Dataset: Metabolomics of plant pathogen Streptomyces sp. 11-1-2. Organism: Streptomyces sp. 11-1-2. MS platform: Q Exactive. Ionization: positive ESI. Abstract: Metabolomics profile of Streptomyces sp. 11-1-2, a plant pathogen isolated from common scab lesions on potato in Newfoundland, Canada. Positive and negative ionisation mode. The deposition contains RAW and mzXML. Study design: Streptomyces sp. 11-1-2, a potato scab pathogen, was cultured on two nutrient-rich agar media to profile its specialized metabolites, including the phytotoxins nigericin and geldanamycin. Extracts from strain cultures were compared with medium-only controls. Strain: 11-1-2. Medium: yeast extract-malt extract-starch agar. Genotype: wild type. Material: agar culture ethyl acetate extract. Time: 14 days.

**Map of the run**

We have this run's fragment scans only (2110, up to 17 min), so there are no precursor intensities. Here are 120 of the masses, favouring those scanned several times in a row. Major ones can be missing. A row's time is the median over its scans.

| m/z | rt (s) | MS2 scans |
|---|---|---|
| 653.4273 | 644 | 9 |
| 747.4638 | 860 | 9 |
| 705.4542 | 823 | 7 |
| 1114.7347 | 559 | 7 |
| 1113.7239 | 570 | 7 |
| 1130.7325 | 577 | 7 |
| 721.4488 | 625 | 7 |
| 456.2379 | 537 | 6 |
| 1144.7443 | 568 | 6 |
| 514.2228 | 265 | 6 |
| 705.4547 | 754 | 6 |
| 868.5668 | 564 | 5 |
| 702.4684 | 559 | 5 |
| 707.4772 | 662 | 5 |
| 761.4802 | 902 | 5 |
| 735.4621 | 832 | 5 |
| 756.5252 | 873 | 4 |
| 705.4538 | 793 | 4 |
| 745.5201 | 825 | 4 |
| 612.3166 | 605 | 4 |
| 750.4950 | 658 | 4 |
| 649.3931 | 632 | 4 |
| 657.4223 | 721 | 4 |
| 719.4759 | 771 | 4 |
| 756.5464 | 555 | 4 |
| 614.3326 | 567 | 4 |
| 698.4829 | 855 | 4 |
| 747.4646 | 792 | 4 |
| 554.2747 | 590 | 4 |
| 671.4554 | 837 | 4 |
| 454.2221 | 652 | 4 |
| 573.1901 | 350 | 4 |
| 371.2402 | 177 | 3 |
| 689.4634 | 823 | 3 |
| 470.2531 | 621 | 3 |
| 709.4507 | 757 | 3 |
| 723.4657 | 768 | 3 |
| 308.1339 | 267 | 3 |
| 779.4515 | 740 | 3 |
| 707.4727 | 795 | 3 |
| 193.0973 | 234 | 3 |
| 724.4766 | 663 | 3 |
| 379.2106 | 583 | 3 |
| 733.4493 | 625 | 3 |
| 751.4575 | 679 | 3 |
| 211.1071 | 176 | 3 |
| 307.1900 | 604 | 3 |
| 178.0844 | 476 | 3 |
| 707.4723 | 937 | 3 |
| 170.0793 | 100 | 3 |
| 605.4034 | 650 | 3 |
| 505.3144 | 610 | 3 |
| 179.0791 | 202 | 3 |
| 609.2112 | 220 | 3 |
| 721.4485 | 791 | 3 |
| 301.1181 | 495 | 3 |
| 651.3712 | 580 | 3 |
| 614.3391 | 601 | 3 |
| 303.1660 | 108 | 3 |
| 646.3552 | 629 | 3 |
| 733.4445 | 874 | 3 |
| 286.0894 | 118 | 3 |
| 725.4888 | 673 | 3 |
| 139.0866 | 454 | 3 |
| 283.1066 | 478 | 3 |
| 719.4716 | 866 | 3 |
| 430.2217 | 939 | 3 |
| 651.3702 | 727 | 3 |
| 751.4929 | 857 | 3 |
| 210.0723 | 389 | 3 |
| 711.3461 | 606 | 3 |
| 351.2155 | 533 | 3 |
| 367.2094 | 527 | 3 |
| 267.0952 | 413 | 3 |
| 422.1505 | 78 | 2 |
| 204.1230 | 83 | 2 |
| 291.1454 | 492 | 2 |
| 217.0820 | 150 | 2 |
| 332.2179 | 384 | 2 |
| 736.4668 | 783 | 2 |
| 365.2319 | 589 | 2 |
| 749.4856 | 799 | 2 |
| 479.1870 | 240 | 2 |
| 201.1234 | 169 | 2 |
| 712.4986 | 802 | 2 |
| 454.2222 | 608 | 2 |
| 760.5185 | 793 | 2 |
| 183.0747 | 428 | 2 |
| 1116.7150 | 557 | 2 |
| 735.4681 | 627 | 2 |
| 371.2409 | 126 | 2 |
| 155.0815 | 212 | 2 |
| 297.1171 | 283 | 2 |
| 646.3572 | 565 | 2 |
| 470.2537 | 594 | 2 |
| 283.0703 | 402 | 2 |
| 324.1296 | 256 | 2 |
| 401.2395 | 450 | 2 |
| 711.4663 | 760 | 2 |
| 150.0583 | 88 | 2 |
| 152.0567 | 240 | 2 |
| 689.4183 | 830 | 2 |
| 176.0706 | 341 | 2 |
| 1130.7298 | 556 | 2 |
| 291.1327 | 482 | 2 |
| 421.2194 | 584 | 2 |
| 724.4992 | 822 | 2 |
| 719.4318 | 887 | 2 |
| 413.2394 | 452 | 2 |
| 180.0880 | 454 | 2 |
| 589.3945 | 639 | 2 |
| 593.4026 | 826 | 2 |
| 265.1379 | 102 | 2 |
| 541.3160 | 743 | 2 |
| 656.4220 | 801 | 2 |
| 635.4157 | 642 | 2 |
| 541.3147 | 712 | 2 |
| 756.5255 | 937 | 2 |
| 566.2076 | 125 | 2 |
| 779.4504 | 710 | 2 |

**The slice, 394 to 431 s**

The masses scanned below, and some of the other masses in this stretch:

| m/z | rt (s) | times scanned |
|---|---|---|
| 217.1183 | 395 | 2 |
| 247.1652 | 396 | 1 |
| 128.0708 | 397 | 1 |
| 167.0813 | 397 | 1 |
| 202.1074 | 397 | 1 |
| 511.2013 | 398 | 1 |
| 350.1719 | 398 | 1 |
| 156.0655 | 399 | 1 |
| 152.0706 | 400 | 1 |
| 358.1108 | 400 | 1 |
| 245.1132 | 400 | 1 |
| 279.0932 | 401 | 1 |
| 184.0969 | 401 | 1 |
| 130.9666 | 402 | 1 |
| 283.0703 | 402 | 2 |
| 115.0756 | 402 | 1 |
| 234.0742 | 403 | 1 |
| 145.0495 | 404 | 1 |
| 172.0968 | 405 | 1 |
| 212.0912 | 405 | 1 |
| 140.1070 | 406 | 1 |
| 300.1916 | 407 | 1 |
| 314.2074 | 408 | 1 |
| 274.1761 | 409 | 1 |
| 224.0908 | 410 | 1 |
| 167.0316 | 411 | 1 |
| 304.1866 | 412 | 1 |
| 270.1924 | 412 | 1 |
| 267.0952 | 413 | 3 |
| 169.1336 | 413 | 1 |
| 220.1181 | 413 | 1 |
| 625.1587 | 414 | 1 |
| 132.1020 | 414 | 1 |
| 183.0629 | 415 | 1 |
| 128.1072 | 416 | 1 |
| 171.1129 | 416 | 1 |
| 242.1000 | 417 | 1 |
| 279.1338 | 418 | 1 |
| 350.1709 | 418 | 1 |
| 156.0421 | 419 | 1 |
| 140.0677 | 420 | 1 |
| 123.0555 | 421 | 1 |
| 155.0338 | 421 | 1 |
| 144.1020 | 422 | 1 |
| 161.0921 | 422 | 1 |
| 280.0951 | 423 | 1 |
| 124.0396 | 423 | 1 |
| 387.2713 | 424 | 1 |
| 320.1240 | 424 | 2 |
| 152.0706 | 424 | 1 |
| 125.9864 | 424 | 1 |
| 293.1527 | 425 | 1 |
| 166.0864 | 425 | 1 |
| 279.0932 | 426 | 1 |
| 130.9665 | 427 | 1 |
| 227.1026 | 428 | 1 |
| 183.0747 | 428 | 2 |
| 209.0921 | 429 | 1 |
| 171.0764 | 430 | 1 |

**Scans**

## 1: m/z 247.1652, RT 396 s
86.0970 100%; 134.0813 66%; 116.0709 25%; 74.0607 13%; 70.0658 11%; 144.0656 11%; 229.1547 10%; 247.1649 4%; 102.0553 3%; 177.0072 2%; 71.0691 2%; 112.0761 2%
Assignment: Ion C11H23N2O4+, likely [M+H]+ of C11H22N2O4; structure open. Likely class: Carboxylic acids and derivatives.
Peak formulas, by exact mass: 70.0658 = C4H8N+ | 74.0607 = C3H8NO+ | 86.0970 = C5H12N+ | 116.0709 = C5H10NO2+ | 134.0813 = C5H12NO3+ | 144.0656 = C6H10NO3+ | 229.1547 = C11H21N2O3+ | 247.1649 = precursor
Ranked candidates for C11H22N2O4 [M+H]+: 0.10 CCC(C)C(N)C(=O)NC(C(=O)OC)C(C)O (in silico) | 0.90 something else

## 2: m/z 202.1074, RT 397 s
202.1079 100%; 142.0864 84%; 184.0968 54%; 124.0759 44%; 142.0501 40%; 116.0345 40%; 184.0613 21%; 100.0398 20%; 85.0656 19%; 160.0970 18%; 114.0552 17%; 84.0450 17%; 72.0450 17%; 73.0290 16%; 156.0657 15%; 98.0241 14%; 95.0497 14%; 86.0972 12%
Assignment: Composition C9H16NO4+; not identified further.
Peak formulas, by exact mass: 72.0450 = C3H6NO+ | 73.0290 = C3H5O2+ | 84.0450 = C4H6NO+ | 85.0656 = C5H9O+ | 86.0972 = C5H12N+ | 95.0497 = C6H7O+ | 98.0241 = C4H4NO2+ | 100.0398 = C4H6NO2+ | 114.0552 = C5H8NO2+ | 116.0345 = C4H6NO3+ | 124.0759 = C7H10NO+ | 142.0501 = C6H8NO3+ | 142.0864 = C7H12NO2+ | 156.0657 = C7H10NO3+ | 160.0970 = C7H14NO3+ | 184.0968 = C9H14NO3+ | 202.1079 = precursor

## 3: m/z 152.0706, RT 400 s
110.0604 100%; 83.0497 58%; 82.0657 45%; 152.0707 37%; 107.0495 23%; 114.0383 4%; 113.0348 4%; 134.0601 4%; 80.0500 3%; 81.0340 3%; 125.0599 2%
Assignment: Composition C8H10NO2+; not identified further.
Peak formulas, by exact mass: 82.0657 = C5H8N+ | 83.0497 = C5H7O+ | 107.0495 = C7H7O+ | 110.0604 = C6H8NO+ | 152.0707 = precursor

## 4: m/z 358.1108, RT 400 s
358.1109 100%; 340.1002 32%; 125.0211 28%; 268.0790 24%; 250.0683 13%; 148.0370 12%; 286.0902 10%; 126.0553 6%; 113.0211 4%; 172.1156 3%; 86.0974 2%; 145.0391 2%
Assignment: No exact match. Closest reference: N-Acetylmuramic Acid, CC(O)=NC1C(O)OC(CO)C(O)C1OC(C)C(=O)O ([M+Na]+ 316.1003), shifted by +42.0106 (+C2H2O). Likely C13H21NO9, observed as [M+Na]+. The scaffold is a hypothesis.
Peak formulas, by exact mass: 113.0211 = C3H6NaO3+ | 125.0211 = C4H6NaO3+ | 126.0553 = C6H8NO2+ | 148.0370 = C6H7NNaO2+ | 250.0683 = C10H13NNaO5+ | 268.0790 = C10H15NNaO6+ | 286.0902 = C10H17NNaO7+ | 340.1002 = C13H19NNaO8+ | 358.1109 = precursor

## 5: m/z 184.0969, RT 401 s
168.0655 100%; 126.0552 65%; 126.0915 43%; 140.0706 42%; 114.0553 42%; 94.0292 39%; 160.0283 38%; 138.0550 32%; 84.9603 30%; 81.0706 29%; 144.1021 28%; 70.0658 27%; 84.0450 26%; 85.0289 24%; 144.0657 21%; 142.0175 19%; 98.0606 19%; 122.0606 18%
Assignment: Composition C9H14NO3+; not identified further.
Peak formulas, by exact mass: 70.0658 = C4H8N+ | 81.0706 = C6H9+ | 84.0450 = C4H6NO+ | 85.0289 = C4H5O2+ | 94.0292 = C5H4NO+ | 98.0606 = C5H8NO+ | 114.0553 = C5H8NO2+ | 122.0606 = C7H8NO+ | 126.0552 = C6H8NO2+ | 126.0915 = C7H12NO+ | 138.0550 = C7H8NO2+ | 140.0706 = C7H10NO2+ | 144.0657 = C6H10NO3+ | 168.0655 = C8H10NO3+

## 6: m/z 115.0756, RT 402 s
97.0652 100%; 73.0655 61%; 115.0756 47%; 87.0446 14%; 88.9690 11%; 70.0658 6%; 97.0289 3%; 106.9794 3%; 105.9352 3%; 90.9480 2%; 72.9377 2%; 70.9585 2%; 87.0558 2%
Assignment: Ion C6H11O2+, likely [M+H]+ of C6H10O2; structure open.
Peak formulas, by exact mass: 73.0655 = C4H9O+ | 87.0446 = C4H7O2+ | 97.0652 = C6H9O+ | 115.0756 = precursor
Ranked candidates for C6H10O2 [M+H]+: 0.18 5-Hexanolide, CC1CCCC(=O)O1 | 0.08 3-hexenoic acid, CCC=CCC(=O)O | 0.04 Hexane-2,5-dione, CC(=O)CCC(C)=O | 0.03 4-ethyl-4-methyloxetan-2-one, CCC1(C)CC(=O)O1 | 0.03 Gamma-Caprolactone, CCC1CCC(=O)O1 | 0.64 something else

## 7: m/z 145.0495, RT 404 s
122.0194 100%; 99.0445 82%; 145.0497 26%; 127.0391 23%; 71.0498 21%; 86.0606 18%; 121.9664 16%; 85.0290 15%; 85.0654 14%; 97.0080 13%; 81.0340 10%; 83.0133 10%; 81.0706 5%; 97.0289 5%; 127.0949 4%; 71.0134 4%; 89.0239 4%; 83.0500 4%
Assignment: Composition C6H9O4+; not identified further.
Peak formulas, by exact mass: 71.0134 = C3H3O2+ | 71.0498 = C4H7O+ | 81.0340 = C5H5O+ | 83.0133 = C4H3O2+ | 85.0290 = C4H5O2+ | 97.0289 = C5H5O2+ | 99.0445 = C5H7O2+ | 127.0391 = C6H7O3+ | 145.0497 = precursor

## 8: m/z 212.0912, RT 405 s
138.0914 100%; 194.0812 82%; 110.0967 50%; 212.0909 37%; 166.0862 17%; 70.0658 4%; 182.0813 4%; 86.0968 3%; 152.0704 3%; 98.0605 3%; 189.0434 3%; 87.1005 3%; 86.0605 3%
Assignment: Ion C10H14NO4+, likely [M+H]+ of C10H13NO4; structure open.
Peak formulas, by exact mass: 70.0658 = C4H8N+ | 110.0967 = C7H12N+ | 138.0914 = C8H12NO+ | 166.0862 = C9H12NO2+ | 194.0812 = C10H12NO3+ | 212.0909 = precursor

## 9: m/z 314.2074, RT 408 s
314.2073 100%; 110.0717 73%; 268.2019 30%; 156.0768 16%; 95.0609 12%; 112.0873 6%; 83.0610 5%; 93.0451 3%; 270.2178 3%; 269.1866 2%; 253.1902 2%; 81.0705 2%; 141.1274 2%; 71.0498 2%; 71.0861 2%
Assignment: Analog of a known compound (CCCCCC(CC)NC(Cc1cnc[nH]1)C(=O)O); mass difference +46.0055, +CH2O2. Ion C15H28N3O4+, neutral C15H27N3O4.
Peak formulas, by exact mass: 71.0861 = C5H11+ | 83.0610 = C4H7N2+ | 93.0451 = C5H5N2+ | 95.0609 = C5H7N2+ | 110.0717 = C5H8N3+ | 112.0873 = C5H10N3+ | 156.0768 = C6H10N3O2+ | 268.2019 = C14H26N3O2+ | 270.2178 = C14H28N3O2+ | 314.2073 = precursor

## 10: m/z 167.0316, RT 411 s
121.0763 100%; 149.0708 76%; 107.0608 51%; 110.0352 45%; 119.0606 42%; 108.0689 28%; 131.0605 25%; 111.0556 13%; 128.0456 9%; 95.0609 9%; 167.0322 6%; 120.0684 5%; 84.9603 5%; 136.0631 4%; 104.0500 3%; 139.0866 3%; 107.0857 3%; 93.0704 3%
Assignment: Best ion formula, uncertain: C6H8NaO4+. This ion alone may not settle the call. Much of the strong signal is not assigned to this ion.

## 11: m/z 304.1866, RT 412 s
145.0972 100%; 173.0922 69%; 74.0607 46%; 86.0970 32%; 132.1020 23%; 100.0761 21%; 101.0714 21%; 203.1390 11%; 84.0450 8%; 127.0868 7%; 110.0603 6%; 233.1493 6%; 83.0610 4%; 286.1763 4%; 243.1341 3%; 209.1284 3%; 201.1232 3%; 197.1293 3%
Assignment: Ion C13H26N3O5+, likely [M+H]+ of C13H25N3O5; structure open. Likely class: Polypeptides.
Peak formulas, by exact mass: 74.0607 = C3H8NO+ | 83.0610 = C4H7N2+ | 84.0450 = C4H6NO+ | 86.0970 = C5H12N+ | 100.0761 = C5H10NO+ | 101.0714 = C4H9N2O+ | 110.0603 = C6H8NO+ | 127.0868 = C6H11N2O+ | 132.1020 = C6H14NO2+ | 145.0972 = C6H13N2O2+ | 173.0922 = C7H13N2O3+ | 203.1390 = C9H19N2O3+ | 233.1493 = C10H21N2O4+
Ranked candidates for C13H25N3O5 [M+H]+: 0.11 Ala-Thr-Leu, CC(C)CC(NC(=O)C(NC(=O)C(C)N)C(C)O)C(=O)O | 0.06 Thr-Ala-Leu, CC(C)CC(NC(=O)C(C)NC(=O)C(N)C(C)O)C(=O)O | 0.04 Ala-Thr-Ile, CCC(C)C(NC(=O)C(NC(=O)C(C)N)C(C)O)C(=O)O | 0.79 something else

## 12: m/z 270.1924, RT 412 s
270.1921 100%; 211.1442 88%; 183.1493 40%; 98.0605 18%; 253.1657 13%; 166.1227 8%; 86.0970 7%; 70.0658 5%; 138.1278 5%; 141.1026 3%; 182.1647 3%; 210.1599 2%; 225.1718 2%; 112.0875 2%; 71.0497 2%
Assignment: Ion C12H24N5O2+, likely [M+H]+ of C12H23N5O2; structure open.
Peak formulas, by exact mass: 70.0658 = C4H8N+ | 86.0970 = C5H12N+ | 98.0605 = C5H8NO+ | 138.1278 = C9H16N+ | 166.1227 = C10H16NO+ | 183.1493 = C10H19N2O+ | 211.1442 = C11H19N2O2+ | 253.1657 = C12H21N4O2+ | 270.1921 = precursor
Ranked candidates for C12H23N5O2 [M+H]+: 0.44 cyclo(L-Leu-Arg), CC(C)CC1NC(=O)C(CCCNC(=N)N)NC1=O | 0.07 CCC(C)C1NC(=O)C(CCCNC(=N)N)NC1=O (in silico) | 0.49 something else

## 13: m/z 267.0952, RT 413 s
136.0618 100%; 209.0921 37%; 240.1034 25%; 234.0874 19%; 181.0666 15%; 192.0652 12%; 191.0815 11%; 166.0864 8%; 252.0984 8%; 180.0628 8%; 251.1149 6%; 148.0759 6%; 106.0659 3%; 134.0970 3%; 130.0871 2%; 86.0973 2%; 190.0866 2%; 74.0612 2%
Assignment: Ion C10H16N2NaO5+, likely [M+Na]+ of C10H16N2O5; structure open. This ion alone may not settle the call.
Peak formulas, by exact mass: 148.0759 = C9H10NO+ | 166.0864 = C9H12NO2+ | 180.0628 = C7H11NNaO3+ | 191.0815 = C10H11N2O2+ | 192.0652 = C10H10NO3+ | 209.0921 = C10H13N2O3+

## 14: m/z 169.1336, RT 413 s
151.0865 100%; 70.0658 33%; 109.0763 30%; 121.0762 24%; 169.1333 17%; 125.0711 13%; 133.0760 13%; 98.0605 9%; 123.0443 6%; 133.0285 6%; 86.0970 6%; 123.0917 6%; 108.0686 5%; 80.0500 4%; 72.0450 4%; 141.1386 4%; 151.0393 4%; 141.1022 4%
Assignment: Best ion formula, uncertain: C9H17N2O+.

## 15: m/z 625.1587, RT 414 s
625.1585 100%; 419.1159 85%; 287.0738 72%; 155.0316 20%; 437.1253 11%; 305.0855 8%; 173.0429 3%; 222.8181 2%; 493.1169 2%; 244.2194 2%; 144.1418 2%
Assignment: Ion C22H34NaO19+, likely [M+Na]+ of C22H34O19; structure open.
Peak formulas, by exact mass: 155.0316 = C5H8NaO4+ | 287.0738 = C10H16NaO8+ | 305.0855 = C10H18NaO9+ | 419.1159 = C15H24NaO12+ | 625.1585 = precursor
Ranked candidates for C22H34O19 [M+Na]+: 0.46 Ribocitrin, O=C(O)CCC(CC(=O)O)(OC1OC(CO)C(OC2OC(CO)C(O)C2OC2OC(CO)C(O)C2O)C1O)C(=O)O | 0.18 O=C(O)CCC(CC(=O)O)(OC1OC(CO)C(OC2OC(CO)C(O)C2O)C1OC1OC(CO)C(O)C1O)C(=O)O | 0.36 something else

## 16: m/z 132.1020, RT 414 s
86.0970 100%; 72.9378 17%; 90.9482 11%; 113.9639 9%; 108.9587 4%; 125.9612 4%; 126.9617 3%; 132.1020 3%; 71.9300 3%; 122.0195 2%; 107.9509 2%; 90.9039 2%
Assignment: Ion C6H14NO2+, likely [M+H]+ of C6H13NO2; structure open.
Peak formulas, by exact mass: 86.0970 = C5H12N+ | 132.1020 = precursor
Ranked candidates for C6H13NO2 [M+H]+: 0.33 Leucine, CC(C)CC(N)C(=O)O | 0.06 Isoleucine, CCC(C)C(N)C(=O)O | 0.61 something else

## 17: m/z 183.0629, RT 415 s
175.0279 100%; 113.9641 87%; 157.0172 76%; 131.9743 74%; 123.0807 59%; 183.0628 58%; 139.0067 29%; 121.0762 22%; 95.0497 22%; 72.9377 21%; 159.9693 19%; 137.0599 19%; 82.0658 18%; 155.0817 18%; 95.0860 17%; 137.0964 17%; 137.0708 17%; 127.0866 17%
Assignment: Small ions: 137.0708 C7H9N2O+. No formula scored well. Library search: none.

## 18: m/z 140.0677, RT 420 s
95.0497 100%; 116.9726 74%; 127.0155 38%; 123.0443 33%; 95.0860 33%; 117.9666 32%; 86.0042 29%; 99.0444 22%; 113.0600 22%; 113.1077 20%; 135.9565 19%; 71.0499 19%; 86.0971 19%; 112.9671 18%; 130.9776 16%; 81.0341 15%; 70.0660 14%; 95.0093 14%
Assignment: Neutral losses: C2H7N to 95.0093. Small ions: 95.0860 C7H11+. No formula scored well. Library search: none.

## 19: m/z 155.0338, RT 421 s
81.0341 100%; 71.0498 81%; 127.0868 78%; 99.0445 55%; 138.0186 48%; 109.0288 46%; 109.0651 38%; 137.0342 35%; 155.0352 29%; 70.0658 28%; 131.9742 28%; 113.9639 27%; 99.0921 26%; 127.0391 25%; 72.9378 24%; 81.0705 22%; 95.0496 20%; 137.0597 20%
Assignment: Neutral losses: CO to 127.0391, CH2O2 to 109.0288, C2H2O3 to 81.0341. Small ions: 127.0391 C6H7O3+, 109.0288 C6H5O2+, 99.0445 C5H7O2+, 95.0496 C6H7O+, 81.0341 C5H5O+. No formula scored well. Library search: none.

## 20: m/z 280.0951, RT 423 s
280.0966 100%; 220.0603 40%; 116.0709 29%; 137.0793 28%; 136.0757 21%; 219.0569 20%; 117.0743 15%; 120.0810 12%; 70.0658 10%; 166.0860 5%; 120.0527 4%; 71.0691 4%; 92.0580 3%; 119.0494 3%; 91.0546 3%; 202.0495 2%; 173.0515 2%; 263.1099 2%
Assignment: Small ions: 136.0757 C8H10NO+, 120.0810 C8H10N+, 116.0709 C5H10NO2+, 91.0546 C7H7+. No formula scored well. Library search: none.

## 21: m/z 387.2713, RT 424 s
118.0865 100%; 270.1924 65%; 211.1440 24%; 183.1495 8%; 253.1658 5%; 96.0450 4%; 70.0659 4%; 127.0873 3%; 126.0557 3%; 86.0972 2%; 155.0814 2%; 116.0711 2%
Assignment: Best ion formula, uncertain: C17H35N6O4+.
Peak formulas, by exact mass: 96.0450 = C5H6NO+ | 118.0865 = C5H12NO2+ | 183.1495 = C10H19N2O+ | 211.1440 = C11H19N2O2+ | 253.1658 = C12H21N4O2+ | 270.1924 = C12H24N5O2+

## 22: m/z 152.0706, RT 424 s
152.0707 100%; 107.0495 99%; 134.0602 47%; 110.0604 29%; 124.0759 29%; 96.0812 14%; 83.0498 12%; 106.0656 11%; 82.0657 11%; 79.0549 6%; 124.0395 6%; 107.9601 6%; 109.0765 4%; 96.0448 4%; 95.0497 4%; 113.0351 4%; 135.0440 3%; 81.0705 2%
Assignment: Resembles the [M+H-H2O]+ spectrum of 3,4-dihydroxyphenylglycol (OCC(O)c1ccc(O)c(O)c1, m/z 153.0546); the precursor differs by +HN -O. That gives C8H10NO2+. Treat the relationship as a lead only.
Peak formulas, by exact mass: 79.0549 = C6H7+ | 81.0705 = C6H9+ | 82.0657 = C5H8N+ | 83.0498 = C5H7O+ | 95.0497 = C6H7O+ | 96.0812 = C6H10N+ | 106.0656 = C7H8N+ | 107.0495 = C7H7O+ | 110.0604 = C6H8NO+ | 124.0759 = C7H10NO+ | 134.0602 = C8H8NO+ | 135.0440 = C8H7O2+ | 152.0707 = precursor

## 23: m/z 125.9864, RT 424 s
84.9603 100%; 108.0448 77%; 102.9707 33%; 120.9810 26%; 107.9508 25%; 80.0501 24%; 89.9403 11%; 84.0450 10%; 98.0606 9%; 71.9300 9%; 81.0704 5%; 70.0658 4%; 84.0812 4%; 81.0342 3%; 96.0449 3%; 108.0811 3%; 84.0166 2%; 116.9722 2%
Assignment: Likely calcium adduct ion: CaC3H4NO2+.

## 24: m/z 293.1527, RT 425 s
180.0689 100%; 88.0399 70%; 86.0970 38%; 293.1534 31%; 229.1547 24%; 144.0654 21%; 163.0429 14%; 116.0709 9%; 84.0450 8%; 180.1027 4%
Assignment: Ion C12H25N2O4S+, likely [M+H]+ of C12H24N2O4S; structure open.
Peak formulas, by exact mass: 84.0450 = C4H6NO+ | 86.0970 = C5H12N+ | 88.0399 = C3H6NO2+ | 116.0709 = C5H10NO2+ | 144.0654 = C6H10NO3+ | 163.0429 = C6H11O3S+ | 180.0689 = C6H14NO3S+ | 229.1547 = C11H21N2O3+ | 293.1534 = precursor

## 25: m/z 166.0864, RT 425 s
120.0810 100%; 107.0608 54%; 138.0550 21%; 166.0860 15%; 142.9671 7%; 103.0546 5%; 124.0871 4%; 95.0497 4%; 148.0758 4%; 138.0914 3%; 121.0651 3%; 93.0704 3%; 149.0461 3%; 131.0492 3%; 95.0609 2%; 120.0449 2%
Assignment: Ion C9H12NO2+, likely [M+H]+ of C9H11NO2; structure open.
Peak formulas, by exact mass: 95.0497 = C6H7O+ | 103.0546 = C8H7+ | 120.0810 = C8H10N+ | 138.0550 = C7H8NO2+ | 166.0860 = precursor

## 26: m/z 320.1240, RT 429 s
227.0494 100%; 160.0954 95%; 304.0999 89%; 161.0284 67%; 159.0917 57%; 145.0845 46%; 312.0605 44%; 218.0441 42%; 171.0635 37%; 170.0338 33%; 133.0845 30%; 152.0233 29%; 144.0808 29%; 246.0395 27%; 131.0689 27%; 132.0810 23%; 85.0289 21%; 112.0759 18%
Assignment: Composition C15H18N3O5+; not identified further.

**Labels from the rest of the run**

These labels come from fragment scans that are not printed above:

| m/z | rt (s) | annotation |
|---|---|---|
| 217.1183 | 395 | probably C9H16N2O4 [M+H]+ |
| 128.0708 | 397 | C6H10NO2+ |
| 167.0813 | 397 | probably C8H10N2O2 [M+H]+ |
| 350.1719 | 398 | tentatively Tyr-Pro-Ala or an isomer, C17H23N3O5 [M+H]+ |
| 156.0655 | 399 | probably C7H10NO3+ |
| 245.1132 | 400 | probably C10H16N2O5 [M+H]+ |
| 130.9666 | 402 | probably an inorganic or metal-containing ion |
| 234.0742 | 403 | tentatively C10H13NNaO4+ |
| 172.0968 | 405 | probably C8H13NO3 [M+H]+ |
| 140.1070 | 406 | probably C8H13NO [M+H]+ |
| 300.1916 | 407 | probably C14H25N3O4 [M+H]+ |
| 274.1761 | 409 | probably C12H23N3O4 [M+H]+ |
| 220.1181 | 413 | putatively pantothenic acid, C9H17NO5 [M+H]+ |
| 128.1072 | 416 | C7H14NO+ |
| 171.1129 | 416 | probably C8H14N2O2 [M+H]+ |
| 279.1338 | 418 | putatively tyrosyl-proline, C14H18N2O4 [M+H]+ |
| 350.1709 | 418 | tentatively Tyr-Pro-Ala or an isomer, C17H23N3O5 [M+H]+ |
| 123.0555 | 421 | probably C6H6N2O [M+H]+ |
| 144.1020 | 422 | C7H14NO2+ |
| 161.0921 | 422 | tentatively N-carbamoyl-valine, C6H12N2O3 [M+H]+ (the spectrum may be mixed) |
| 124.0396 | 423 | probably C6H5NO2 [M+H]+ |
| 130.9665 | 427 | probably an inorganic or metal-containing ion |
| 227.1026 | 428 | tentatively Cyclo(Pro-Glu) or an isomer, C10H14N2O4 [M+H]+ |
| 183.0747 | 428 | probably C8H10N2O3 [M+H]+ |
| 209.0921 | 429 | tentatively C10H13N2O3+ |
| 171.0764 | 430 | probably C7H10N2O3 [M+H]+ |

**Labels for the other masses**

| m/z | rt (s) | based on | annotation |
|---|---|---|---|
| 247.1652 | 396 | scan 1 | probably C11H22N2O4 [M+H]+ |
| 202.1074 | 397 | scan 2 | C9H16NO4+ |
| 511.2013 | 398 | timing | probably [2M+Na]+ of the molecule that gives 245.1132 (C10H16N2O5) |
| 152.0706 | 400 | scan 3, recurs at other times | C8H10NO2+ (perhaps background, or a peak's tail) |
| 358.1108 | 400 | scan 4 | probably C13H21NO9 [M+Na]+ |
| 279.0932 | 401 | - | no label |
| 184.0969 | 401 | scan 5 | C9H14NO3+ |
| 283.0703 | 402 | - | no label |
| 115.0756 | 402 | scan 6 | probably C6H10O2 [M+H]+ |
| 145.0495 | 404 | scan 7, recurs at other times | C6H9O4+ (perhaps background, or a peak's tail) |
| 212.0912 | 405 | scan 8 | probably C10H13NO4 [M+H]+ |
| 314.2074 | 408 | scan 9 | C15H28N3O4+ |
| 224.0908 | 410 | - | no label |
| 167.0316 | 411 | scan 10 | tentatively C6H8NaO4+ (the spectrum may be mixed) |
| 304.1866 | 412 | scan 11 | probably C13H25N3O5 [M+H]+ |
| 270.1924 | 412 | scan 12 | probably C12H23N5O2 [M+H]+ |
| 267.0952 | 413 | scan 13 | probably C10H16N2O5 [M+Na]+ |
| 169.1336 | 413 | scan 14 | tentatively C9H17N2O+ |
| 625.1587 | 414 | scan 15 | probably C22H34O19 [M+Na]+ |
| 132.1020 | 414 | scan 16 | probably C6H13NO2 [M+H]+ |
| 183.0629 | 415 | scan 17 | no label |
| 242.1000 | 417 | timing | probably [M+Na]+ of the molecule that gives 220.1181 (putatively pantothenic acid) |
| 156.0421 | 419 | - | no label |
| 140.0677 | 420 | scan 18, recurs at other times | no label (perhaps background, or a peak's tail) |
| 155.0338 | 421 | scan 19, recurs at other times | no label (perhaps background, or a peak's tail) |
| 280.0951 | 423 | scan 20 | no label |
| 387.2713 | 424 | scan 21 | tentatively C17H35N6O4+ |
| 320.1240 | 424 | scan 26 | probably C15H18N3O5+ |
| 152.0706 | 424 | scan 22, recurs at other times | C8H10NO2+ (perhaps background, or a peak's tail) |
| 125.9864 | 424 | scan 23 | probably a calcium adduct ion |
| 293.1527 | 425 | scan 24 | probably C12H24N2O4S [M+H]+ |
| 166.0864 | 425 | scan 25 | probably C9H11NO2 [M+H]+ |
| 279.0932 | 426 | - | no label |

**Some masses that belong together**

- At 400 s, 2 masses probably come from one molecule, C10H16N2O5: 245.1132 [M+H]+ and 511.2013 [2M+Na]+.
- At 413 s, 2 masses probably come from one molecule, putatively pantothenic acid (C9H17NO5): 220.1181 [M+H]+ and 242.1000 [M+Na]+.